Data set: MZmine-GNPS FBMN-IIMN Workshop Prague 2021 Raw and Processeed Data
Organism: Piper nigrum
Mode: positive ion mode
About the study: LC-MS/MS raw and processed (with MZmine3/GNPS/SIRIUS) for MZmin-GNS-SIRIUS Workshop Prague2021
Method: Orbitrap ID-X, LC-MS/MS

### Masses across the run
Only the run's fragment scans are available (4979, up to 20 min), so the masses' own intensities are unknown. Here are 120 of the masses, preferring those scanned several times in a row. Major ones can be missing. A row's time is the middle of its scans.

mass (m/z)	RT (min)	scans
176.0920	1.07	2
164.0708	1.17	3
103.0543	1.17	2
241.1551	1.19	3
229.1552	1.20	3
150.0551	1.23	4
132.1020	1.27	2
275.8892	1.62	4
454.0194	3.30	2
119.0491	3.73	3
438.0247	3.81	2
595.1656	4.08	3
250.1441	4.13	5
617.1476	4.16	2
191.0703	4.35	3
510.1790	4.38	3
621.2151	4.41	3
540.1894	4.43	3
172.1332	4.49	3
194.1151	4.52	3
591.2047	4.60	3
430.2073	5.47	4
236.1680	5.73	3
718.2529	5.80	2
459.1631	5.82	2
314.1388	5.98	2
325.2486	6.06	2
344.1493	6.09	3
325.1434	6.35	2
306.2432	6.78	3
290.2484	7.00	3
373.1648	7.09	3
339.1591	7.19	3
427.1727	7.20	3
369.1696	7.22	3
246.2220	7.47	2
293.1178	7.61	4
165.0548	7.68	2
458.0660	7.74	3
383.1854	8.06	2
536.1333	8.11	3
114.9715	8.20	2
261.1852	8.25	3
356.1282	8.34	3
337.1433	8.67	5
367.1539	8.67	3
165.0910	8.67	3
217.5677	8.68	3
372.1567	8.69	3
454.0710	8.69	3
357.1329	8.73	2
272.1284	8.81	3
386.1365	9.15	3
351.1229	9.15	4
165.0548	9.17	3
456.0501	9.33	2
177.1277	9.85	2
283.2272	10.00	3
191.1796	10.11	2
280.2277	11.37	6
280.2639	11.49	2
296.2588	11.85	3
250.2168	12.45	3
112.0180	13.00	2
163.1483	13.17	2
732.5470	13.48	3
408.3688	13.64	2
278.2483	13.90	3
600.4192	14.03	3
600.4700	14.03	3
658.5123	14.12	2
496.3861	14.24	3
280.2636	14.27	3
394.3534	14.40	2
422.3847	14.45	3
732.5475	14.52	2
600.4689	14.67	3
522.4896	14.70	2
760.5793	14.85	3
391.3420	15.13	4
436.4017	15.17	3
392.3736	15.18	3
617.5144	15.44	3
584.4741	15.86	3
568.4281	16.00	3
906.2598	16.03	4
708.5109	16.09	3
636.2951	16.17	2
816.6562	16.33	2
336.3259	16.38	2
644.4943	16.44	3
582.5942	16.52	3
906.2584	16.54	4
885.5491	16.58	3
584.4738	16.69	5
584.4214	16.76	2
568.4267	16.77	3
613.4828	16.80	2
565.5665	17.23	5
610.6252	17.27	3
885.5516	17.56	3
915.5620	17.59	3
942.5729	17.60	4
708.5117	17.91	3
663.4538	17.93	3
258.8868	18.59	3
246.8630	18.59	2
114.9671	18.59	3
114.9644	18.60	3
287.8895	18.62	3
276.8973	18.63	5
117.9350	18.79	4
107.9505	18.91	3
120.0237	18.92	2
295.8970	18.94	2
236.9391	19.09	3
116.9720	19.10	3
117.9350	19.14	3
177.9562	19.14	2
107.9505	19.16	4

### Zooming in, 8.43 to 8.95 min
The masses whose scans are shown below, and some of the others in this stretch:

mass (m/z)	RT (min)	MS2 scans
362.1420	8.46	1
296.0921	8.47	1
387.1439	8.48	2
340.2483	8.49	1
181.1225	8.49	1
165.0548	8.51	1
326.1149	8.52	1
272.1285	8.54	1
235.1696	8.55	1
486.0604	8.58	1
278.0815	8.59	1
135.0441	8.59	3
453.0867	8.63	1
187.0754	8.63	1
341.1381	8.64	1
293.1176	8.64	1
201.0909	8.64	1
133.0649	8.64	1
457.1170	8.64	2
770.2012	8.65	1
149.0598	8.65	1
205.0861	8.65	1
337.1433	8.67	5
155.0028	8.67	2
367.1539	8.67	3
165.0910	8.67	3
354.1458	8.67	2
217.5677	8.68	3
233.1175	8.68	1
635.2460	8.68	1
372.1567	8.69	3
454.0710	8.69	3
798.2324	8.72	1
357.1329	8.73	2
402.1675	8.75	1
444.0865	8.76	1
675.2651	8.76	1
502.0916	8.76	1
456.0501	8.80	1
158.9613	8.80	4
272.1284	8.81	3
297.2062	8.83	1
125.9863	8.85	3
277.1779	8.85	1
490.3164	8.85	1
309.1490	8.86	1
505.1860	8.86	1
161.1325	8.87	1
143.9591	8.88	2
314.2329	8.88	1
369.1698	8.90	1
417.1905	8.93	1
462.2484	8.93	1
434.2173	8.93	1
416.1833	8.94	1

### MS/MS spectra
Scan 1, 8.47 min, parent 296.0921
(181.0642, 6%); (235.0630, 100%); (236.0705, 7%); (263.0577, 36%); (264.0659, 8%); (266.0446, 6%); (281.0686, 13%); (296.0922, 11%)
[M+H]+ of C17H13NO4; a weak lead is Piperolactam D, COc1c(OC)c(O)c2c3c(cc4ccccc42)NC(=O)c13 or something close to it. Confidence 0.61.
Annotated peaks: 181.0642 = C13H9O+; 235.0630 = C15H9NO2+•; 236.0705 = C15H10NO2+ (C2H4O2 lost); 263.0577 = C16H9NO3+•; 266.0446 = C15H8NO4+ (C2H6 lost); 281.0686 = C16H11NO4+•; 296.0922 = C17H14NO4+ precursor

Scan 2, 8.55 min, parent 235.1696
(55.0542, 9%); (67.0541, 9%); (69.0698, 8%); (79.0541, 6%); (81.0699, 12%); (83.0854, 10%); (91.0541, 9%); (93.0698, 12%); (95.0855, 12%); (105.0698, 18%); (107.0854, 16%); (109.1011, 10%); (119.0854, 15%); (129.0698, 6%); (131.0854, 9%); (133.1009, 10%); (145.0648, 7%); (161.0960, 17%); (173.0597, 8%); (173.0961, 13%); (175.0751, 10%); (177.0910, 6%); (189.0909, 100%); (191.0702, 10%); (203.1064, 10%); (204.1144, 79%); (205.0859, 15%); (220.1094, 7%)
Ion formula C15H23O2+; adduct and structure open.

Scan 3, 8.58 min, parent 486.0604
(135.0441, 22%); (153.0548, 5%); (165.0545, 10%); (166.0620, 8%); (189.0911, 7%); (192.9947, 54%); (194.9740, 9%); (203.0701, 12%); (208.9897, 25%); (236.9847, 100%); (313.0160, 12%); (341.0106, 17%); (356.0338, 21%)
Candidate ion formulas, none certain: C21H16N3O9S+, score 0.46. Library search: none.

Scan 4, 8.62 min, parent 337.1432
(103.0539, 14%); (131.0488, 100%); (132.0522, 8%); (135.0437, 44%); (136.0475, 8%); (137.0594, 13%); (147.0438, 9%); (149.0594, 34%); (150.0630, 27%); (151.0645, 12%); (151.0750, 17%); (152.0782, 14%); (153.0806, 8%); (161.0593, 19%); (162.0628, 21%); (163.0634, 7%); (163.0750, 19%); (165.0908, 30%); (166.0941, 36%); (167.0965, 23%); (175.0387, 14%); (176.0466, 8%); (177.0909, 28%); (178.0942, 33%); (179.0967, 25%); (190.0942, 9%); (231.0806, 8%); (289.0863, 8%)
Ion formula C21H21O4+; adduct and structure open. A better scan would help confirm this. Confidence 0.95.
Annotated peaks: 103.0539 = C8H7+; 131.0488 = C9H7O+; 135.0437 = C8H7O2+; 137.0594 = C8H9O2+; 147.0438 = C9H7O2+; 149.0594 = C9H9O2+; 151.0750 = C9H11O2+; 161.0593 = C10H9O2+; 163.0750 = C10H11O2+; 165.0908 = C10H13O2+; 175.0387 = C10H7O3+; 177.0909 = C11H13O2+; 231.0806 = C17H11O+

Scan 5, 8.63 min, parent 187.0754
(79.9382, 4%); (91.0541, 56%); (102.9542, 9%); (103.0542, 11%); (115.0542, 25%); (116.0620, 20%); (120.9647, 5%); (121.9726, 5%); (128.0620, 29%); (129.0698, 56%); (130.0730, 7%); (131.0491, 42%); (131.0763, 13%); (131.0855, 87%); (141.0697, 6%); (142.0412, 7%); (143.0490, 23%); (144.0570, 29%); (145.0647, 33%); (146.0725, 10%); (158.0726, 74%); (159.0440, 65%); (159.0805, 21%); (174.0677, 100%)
Ion formula C12H11O2+; adduct and structure open. Confidence 0.99.
Annotated peaks: 91.0541 = C7H7+ (C5H4O2 lost); 103.0542 = C8H7+ (C4H4O2 lost); 115.0542 = C9H7+ (C3H4O2 lost); 116.0620 = C9H8+•; 128.0620 = C10H8+•; 129.0698 = C10H9+ (C2H2O2 lost); 131.0491 = C9H7O+ (C3H4O lost); 131.0855 = C10H11+ (C2O2 lost); 141.0697 = C11H9+ (CH2O2 lost); 143.0490 = C10H7O+ (C2H4O lost); 144.0570 = C10H8O+•; 145.0647 = C10H9O+ (C2H2O lost); 146.0725 = C10H10O+•; 158.0726 = C11H10O+•; 159.0440 = C10H7O2+ (C2H4 lost); 159.0805 = C11H11O+ (CO lost); 174.0677 = C11H10O2+•

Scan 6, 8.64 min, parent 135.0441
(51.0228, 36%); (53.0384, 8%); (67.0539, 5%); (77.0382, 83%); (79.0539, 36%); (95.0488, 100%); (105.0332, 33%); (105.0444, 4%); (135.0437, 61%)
Ion formula C8H7O2+; adduct and structure open. Confidence 1.00.
Annotated peaks: 51.0228 = C4H3+ (C4H4O2 lost); 53.0384 = C4H5+ (C4H2O2 lost); 77.0382 = C6H5+ (C2H2O2 lost); 79.0539 = C6H7+ (C2O2 lost); 105.0332 = C7H5O+ (CH2O lost); 135.0437 = C8H7O2+ precursor

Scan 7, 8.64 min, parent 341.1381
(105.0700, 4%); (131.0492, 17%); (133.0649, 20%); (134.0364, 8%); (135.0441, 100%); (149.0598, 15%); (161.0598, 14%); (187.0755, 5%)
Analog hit: Knemolic acid B | O=C(O)c1c(O)cccc1CCCCCCc1ccc2c(c1)OCO2 | [M+H-H2O]+ | delta +15.9949 | +O. That gives C20H21O5+. Reads as an extra oxygen (hydroxylated or oxidized form). The link is tentative.
Annotated peaks: 105.0700 = C8H9+; 131.0492 = C9H7O+; 133.0649 = C9H9O+; 135.0441 = C8H7O2+; 149.0598 = C9H9O2+; 161.0598 = C10H9O2+; 187.0755 = C12H11O2+

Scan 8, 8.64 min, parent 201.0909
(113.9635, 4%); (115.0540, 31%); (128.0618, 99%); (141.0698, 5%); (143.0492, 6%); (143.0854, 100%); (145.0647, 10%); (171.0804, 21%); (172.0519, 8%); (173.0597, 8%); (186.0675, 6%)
Ion formula C13H13O2+; adduct and structure open. Confidence 0.99.
Annotated peaks: 115.0540 = C9H7+ (C4H6O2 lost); 128.0618 = C10H8+•; 141.0698 = C11H9+ (C2H4O2 lost); 143.0492 = C10H7O+ (C3H6O lost); 143.0854 = C11H11+ (C2H2O2 lost); 145.0647 = C10H9O+ (C3H4O lost); 171.0804 = C12H11O+ (CH2O lost); 173.0597 = C11H9O2+ (C2H4 lost)

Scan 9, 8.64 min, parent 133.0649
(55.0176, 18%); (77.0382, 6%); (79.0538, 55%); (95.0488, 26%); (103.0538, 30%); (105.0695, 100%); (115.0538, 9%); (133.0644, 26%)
Ion formula C9H9O+; adduct and structure open. Confidence 1.00.
Annotated peaks: 55.0176 = C3H3O+ (C6H6 lost); 77.0382 = C6H5+ (C3H4O lost); 79.0538 = C6H7+ (C3H2O lost); 95.0488 = C6H7O+ (C3H2 lost); 103.0538 = C8H7+ (CH2O lost); 105.0695 = C8H9+ (CO lost); 115.0538 = C9H7+ (H2O lost); 133.0644 = C9H9O+ precursor

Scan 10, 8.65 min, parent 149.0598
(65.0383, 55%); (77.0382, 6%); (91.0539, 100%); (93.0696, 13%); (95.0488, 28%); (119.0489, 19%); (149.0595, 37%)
Ion formula C9H9O2+; adduct and structure open. Confidence 1.00.
Annotated peaks: 65.0383 = C5H5+ (C4H4O2 lost); 77.0382 = C6H5+ (C3H4O2 lost); 91.0539 = C7H7+ (C2H2O2 lost); 93.0696 = C7H9+ (C2O2 lost); 95.0488 = C6H7O+ (C3H2O lost); 119.0489 = C8H7O+ (CH2O lost); 149.0595 = C9H9O2+ precursor

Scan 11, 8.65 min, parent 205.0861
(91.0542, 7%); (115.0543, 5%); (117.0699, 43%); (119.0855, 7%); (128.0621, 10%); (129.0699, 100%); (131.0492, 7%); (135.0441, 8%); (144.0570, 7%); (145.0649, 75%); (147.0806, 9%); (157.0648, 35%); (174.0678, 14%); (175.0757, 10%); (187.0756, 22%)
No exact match. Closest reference: 1-[3-hydroxy-2-(2-hydroxypropan-2-yl)-2,3-dihydro-1-benzofuran-5-yl]ethanone, CC(=O)c1ccc2c(c1)C(O)C(C(C)(C)O)O2 ([M+H-H2O]+ 219.1016), shifted by -14.0157 (-CH2). That gives C12H13O3+. The scaffold is a hypothesis.
Annotated peaks: 91.0542 = C7H7+; 115.0543 = C9H7+ (C3H6O3 lost); 117.0699 = C9H9+ (C3H4O3 lost); 119.0855 = C9H11+ (C3H2O3 lost); 129.0699 = C10H9+ (C2H4O3 lost); 135.0441 = C8H7O2+ (C4H6O lost); 145.0649 = C10H9O+ (C2H4O2 lost); 157.0648 = C11H9O+ (CH4O2 lost); 174.0678 = C11H10O2+•; 175.0757 = C11H11O2+ (CH2O lost); 187.0756 = C12H11O2+ (H2O lost)

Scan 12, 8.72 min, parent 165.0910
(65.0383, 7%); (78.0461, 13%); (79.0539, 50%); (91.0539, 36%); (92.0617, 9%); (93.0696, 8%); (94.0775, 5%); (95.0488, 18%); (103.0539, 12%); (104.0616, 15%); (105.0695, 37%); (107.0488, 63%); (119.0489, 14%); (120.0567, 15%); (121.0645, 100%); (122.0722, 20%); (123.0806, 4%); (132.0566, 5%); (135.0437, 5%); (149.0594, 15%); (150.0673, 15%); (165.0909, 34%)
Ion formula C10H13O2+; adduct and structure open. Confidence 1.00.
Annotated peaks: 65.0383 = C5H5+; 78.0461 = C6H6+•; 79.0539 = C6H7+ (C4H6O2 lost); 91.0539 = C7H7+ (C3H6O2 lost); 93.0696 = C7H9+ (C3H4O2 lost); 95.0488 = C6H7O+ (C4H6O lost); 103.0539 = C8H7+ (C2H6O2 lost); 104.0616 = C8H8+•; 105.0695 = C8H9+ (C2H4O2 lost); 107.0488 = C7H7O+ (C3H6O lost); 119.0489 = C8H7O+ (C2H6O lost); 120.0567 = C8H8O+•; 121.0645 = C8H9O+ (C2H4O lost); 122.0722 = C8H10O+•; 123.0806 = C8H11O+ (C2H2O lost); 135.0437 = C8H7O2+ (C2H6 lost); 149.0594 = C9H9O2+ (CH4 lost); 150.0673 = C9H10O2+•; 165.0909 = C10H13O2+ precursor

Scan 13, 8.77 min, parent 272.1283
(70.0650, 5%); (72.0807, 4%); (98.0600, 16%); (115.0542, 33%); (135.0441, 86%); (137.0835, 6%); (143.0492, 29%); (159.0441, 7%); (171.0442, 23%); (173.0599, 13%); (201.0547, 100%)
Neutral formula C16H17NO3 ([M+H]+); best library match Piperyline, SMILES O=C(C=CC=Cc1ccc2c(c1)OCO2)N1CCCC1.
Annotated peaks: 98.0600 = C5H8NO+ (*C(=O)N1CCCC1); 115.0542 = C9H7+; 135.0441 = C8H7O2+; 143.0492 = C10H7O+; 159.0441 = C10H7O2+; 171.0442 = C11H7O2+; 173.0599 = C11H9O2+ (*C=CC=Cc1ccc2c(c1)OCO2); 201.0547 = C12H9O3+ (*C(=O)C=CC=Cc1ccc2c(c1)OCO2)

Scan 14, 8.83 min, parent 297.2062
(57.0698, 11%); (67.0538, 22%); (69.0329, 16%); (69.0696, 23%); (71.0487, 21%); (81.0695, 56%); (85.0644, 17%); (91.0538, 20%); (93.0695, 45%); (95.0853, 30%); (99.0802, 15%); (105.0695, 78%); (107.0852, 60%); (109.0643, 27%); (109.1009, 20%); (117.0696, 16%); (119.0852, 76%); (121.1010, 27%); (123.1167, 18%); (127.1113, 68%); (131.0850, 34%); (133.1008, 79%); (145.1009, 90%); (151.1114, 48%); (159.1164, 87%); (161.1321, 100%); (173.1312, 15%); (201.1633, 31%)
Tentative composition C17H29O4+. Confidence 0.69.
Annotated peaks: 57.0698 = C4H9+; 67.0538 = C5H7+; 69.0329 = C4H5O+; 69.0696 = C5H9+; 71.0487 = C4H7O+; 81.0695 = C6H9+; 85.0644 = C5H9O+; 91.0538 = C7H7+; 93.0695 = C7H9+; 95.0853 = C7H11+; 99.0802 = C6H11O+; 105.0695 = C8H9+; 107.0852 = C8H11+; 109.0643 = C7H9O+; 109.1009 = C8H13+; 117.0696 = C9H9+; 119.0852 = C9H11+; 121.1010 = C9H13+; 123.1167 = C9H15+; 127.1113 = C8H15O+; 131.0850 = C10H11+; 133.1008 = C10H13+; 145.1009 = C11H13+; 151.1114 = C10H15O+; 159.1164 = C12H15+; 161.1321 = C12H17+; 201.1633 = C15H21+

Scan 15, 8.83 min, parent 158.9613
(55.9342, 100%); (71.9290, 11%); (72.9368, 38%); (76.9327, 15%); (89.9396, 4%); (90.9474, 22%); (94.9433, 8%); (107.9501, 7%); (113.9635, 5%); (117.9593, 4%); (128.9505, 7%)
Likely salt cluster ion. Confidence 0.80.

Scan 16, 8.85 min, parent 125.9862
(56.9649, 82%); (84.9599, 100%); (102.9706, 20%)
Likely calcium adduct ion: CaC3H4NO2+. Confidence 0.65.

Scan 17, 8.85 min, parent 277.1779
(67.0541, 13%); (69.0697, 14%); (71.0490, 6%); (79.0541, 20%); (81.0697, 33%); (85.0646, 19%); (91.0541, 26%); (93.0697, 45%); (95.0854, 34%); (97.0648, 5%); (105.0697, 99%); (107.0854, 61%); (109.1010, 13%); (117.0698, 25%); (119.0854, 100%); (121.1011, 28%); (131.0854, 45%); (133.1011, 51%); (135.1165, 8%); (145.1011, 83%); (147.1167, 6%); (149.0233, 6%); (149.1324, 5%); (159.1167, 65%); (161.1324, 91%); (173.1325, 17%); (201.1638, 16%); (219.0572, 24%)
Fragments with one fitting formula: 173.1325 C13H17+, 161.1324 C12H17+, 159.1167 C12H15+, 149.1324 C11H17+, 147.1167 C11H15+, 145.1011 C11H13+, 135.1165 C10H15+, 133.1011 C10H13+, 131.0854 C10H11+, 121.1011 C9H13+, 119.0854 C9H11+, 117.0698 C9H9+, 109.1010 C8H13+, 107.0854 C8H11+, 105.0697 C8H9+, 97.0648 C6H9O+, 95.0854 C7H11+, 93.0697 C7H9+, 91.0541 C7H7+, 85.0646 C5H9O+, 81.0697 C6H9+, 79.0541 C6H7+, 71.0490 C4H7O+, 69.0697 C5H9+, 67.0541 C5H7+. Commonly read as 91.0541 (benzyl or tropylium), though other structures fit. No confident formula. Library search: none.

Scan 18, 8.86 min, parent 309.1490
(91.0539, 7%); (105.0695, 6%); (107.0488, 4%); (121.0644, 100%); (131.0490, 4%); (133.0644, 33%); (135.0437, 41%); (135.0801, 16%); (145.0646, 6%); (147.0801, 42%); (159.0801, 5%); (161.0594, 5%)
Likely formula C20H20O3 ([M+H]+, ion C20H21O3+). Confidence 0.72.
Annotated peaks: 91.0539 = C7H7+; 105.0695 = C8H9+; 107.0488 = C7H7O+; 121.0644 = C8H9O+; 131.0490 = C9H7O+; 133.0644 = C9H9O+; 135.0437 = C8H7O2+; 135.0801 = C9H11O+; 145.0646 = C10H9O+; 147.0801 = C10H11O+; 159.0801 = C11H11O+; 161.0594 = C10H9O2+

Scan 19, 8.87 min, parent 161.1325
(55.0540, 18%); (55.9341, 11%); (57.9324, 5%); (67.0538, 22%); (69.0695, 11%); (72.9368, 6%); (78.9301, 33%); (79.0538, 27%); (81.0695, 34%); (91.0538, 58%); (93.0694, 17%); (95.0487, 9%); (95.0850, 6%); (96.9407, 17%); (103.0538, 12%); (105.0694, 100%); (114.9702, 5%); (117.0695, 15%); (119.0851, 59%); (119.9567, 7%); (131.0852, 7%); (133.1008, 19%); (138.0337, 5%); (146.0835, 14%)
Ion formula C12H17+; adduct and structure open. Confidence 1.00.
Annotated peaks: 55.0540 = C4H7+; 67.0538 = C5H7+ (C7H10 lost); 69.0695 = C5H9+ (C7H8 lost); 79.0538 = C6H7+ (C6H10 lost); 81.0695 = C6H9+ (C6H8 lost); 91.0538 = C7H7+ (C5H10 lost); 93.0694 = C7H9+ (C5H8 lost); 95.0850 = C7H11+ (C5H6 lost); 103.0538 = C8H7+ (C4H10 lost); 105.0694 = C8H9+ (C4H8 lost); 117.0695 = C9H9+ (C3H8 lost); 119.0851 = C9H11+ (C3H6 lost); 131.0852 = C10H11+ (C2H6 lost); 133.1008 = C10H13+ (C2H4 lost)

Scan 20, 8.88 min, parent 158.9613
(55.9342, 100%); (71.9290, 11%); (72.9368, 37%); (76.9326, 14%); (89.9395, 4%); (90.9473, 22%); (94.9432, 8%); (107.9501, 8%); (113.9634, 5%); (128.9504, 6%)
Likely salt cluster ion. Confidence 0.80.

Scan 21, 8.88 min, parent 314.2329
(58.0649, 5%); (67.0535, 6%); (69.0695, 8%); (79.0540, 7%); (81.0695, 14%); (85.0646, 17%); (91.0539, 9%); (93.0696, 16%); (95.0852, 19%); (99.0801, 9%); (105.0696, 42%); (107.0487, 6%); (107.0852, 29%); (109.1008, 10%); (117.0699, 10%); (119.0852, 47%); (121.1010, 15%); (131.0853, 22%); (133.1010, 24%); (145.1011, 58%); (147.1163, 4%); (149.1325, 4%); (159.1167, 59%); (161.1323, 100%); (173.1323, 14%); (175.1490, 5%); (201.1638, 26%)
Ion formula C17H32NO4+; adduct and structure open. Confidence 0.99.
Annotated peaks: 67.0535 = C5H7+; 69.0695 = C5H9+; 79.0540 = C6H7+; 81.0695 = C6H9+; 85.0646 = C5H9O+; 91.0539 = C7H7+; 93.0696 = C7H9+; 95.0852 = C7H11+; 99.0801 = C6H11O+; 105.0696 = C8H9+; 107.0487 = C7H7O+; 107.0852 = C8H11+; 109.1008 = C8H13+; 117.0699 = C9H9+; 119.0852 = C9H11+; 121.1010 = C9H13+; 131.0853 = C10H11+; 133.1010 = C10H13+; 145.1011 = C11H13+; 147.1163 = C11H15+; 149.1325 = C11H17+; 159.1167 = C12H15+; 161.1323 = C12H17+; 201.1638 = C15H21+

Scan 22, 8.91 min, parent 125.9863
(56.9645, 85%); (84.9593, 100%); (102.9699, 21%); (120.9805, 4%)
Likely calcium adduct ion: CaC3H4NO2+. Confidence 0.65.

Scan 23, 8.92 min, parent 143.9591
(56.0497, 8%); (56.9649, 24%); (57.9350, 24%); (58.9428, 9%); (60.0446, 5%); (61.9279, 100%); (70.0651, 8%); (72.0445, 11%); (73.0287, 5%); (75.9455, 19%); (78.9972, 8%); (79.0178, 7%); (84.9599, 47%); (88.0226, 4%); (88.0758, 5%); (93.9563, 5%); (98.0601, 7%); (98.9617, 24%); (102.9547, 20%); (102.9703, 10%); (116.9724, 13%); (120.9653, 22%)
Likely inorganic or metal-containing ion. Confidence 0.80.

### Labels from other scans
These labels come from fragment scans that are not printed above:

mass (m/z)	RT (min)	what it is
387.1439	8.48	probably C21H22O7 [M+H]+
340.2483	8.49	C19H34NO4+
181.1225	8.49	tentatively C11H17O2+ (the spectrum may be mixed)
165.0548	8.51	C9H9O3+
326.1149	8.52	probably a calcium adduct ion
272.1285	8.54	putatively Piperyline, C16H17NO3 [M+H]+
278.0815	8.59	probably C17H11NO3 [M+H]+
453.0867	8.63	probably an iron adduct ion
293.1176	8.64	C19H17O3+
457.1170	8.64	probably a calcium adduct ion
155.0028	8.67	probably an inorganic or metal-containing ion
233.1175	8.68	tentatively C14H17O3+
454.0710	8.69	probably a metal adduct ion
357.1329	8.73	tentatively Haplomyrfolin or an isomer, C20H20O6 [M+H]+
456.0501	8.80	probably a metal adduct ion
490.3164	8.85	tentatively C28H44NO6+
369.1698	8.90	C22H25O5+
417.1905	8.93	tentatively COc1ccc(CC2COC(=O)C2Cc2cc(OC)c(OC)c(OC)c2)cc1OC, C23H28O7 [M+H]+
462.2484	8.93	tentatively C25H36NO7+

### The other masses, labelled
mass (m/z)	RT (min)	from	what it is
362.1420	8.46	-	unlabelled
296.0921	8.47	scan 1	tentatively Piperolactam D or an isomer, C17H13NO4 [M+H]+
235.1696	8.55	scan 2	probably C15H23O2+
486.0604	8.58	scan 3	unlabelled
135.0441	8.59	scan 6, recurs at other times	C8H7O2+ (perhaps background, or a peak's tail)
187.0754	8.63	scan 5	C12H11O2+
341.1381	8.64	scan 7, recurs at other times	C20H21O5+ (perhaps background, or a peak's tail)
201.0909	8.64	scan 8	C13H13O2+
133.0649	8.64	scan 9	C9H9O+
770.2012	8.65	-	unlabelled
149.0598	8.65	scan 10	C9H9O2+
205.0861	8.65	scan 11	C12H13O3+
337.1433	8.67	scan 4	probably C21H21O4+
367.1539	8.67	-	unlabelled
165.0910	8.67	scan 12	C10H13O2+
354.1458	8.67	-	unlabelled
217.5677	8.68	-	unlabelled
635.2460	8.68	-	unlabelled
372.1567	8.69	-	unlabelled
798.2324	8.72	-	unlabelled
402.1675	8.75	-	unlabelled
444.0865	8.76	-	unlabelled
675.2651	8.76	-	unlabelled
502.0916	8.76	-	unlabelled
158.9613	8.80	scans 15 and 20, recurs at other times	probably a salt cluster ion (perhaps background, or a peak's tail)
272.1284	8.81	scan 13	putatively Piperyline, C16H17NO3 [M+H]+
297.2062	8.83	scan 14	tentatively C17H29O4+
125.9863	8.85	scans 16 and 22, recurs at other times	probably a calcium adduct ion (perhaps background, or a peak's tail)
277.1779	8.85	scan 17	unlabelled
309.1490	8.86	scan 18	probably C20H20O3 [M+H]+
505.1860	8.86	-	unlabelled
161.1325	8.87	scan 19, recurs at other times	C12H17+ (perhaps background, or a peak's tail)
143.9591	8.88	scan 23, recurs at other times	probably an inorganic or metal-containing ion (perhaps background, or a peak's tail)
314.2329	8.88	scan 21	C17H32NO4+
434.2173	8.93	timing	probably [M+NH4]+ of the molecule that gives 417.1905 (C23H28O7)
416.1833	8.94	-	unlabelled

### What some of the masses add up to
- At 8.93 min, 2 masses probably come from one molecule, tentatively COc1ccc(CC2COC(=O)C2Cc2cc(OC)c(OC)c(OC)c2)cc1OC (C23H28O7): 417.1905 [M+H]+ and 434.2173 [M+NH4]+.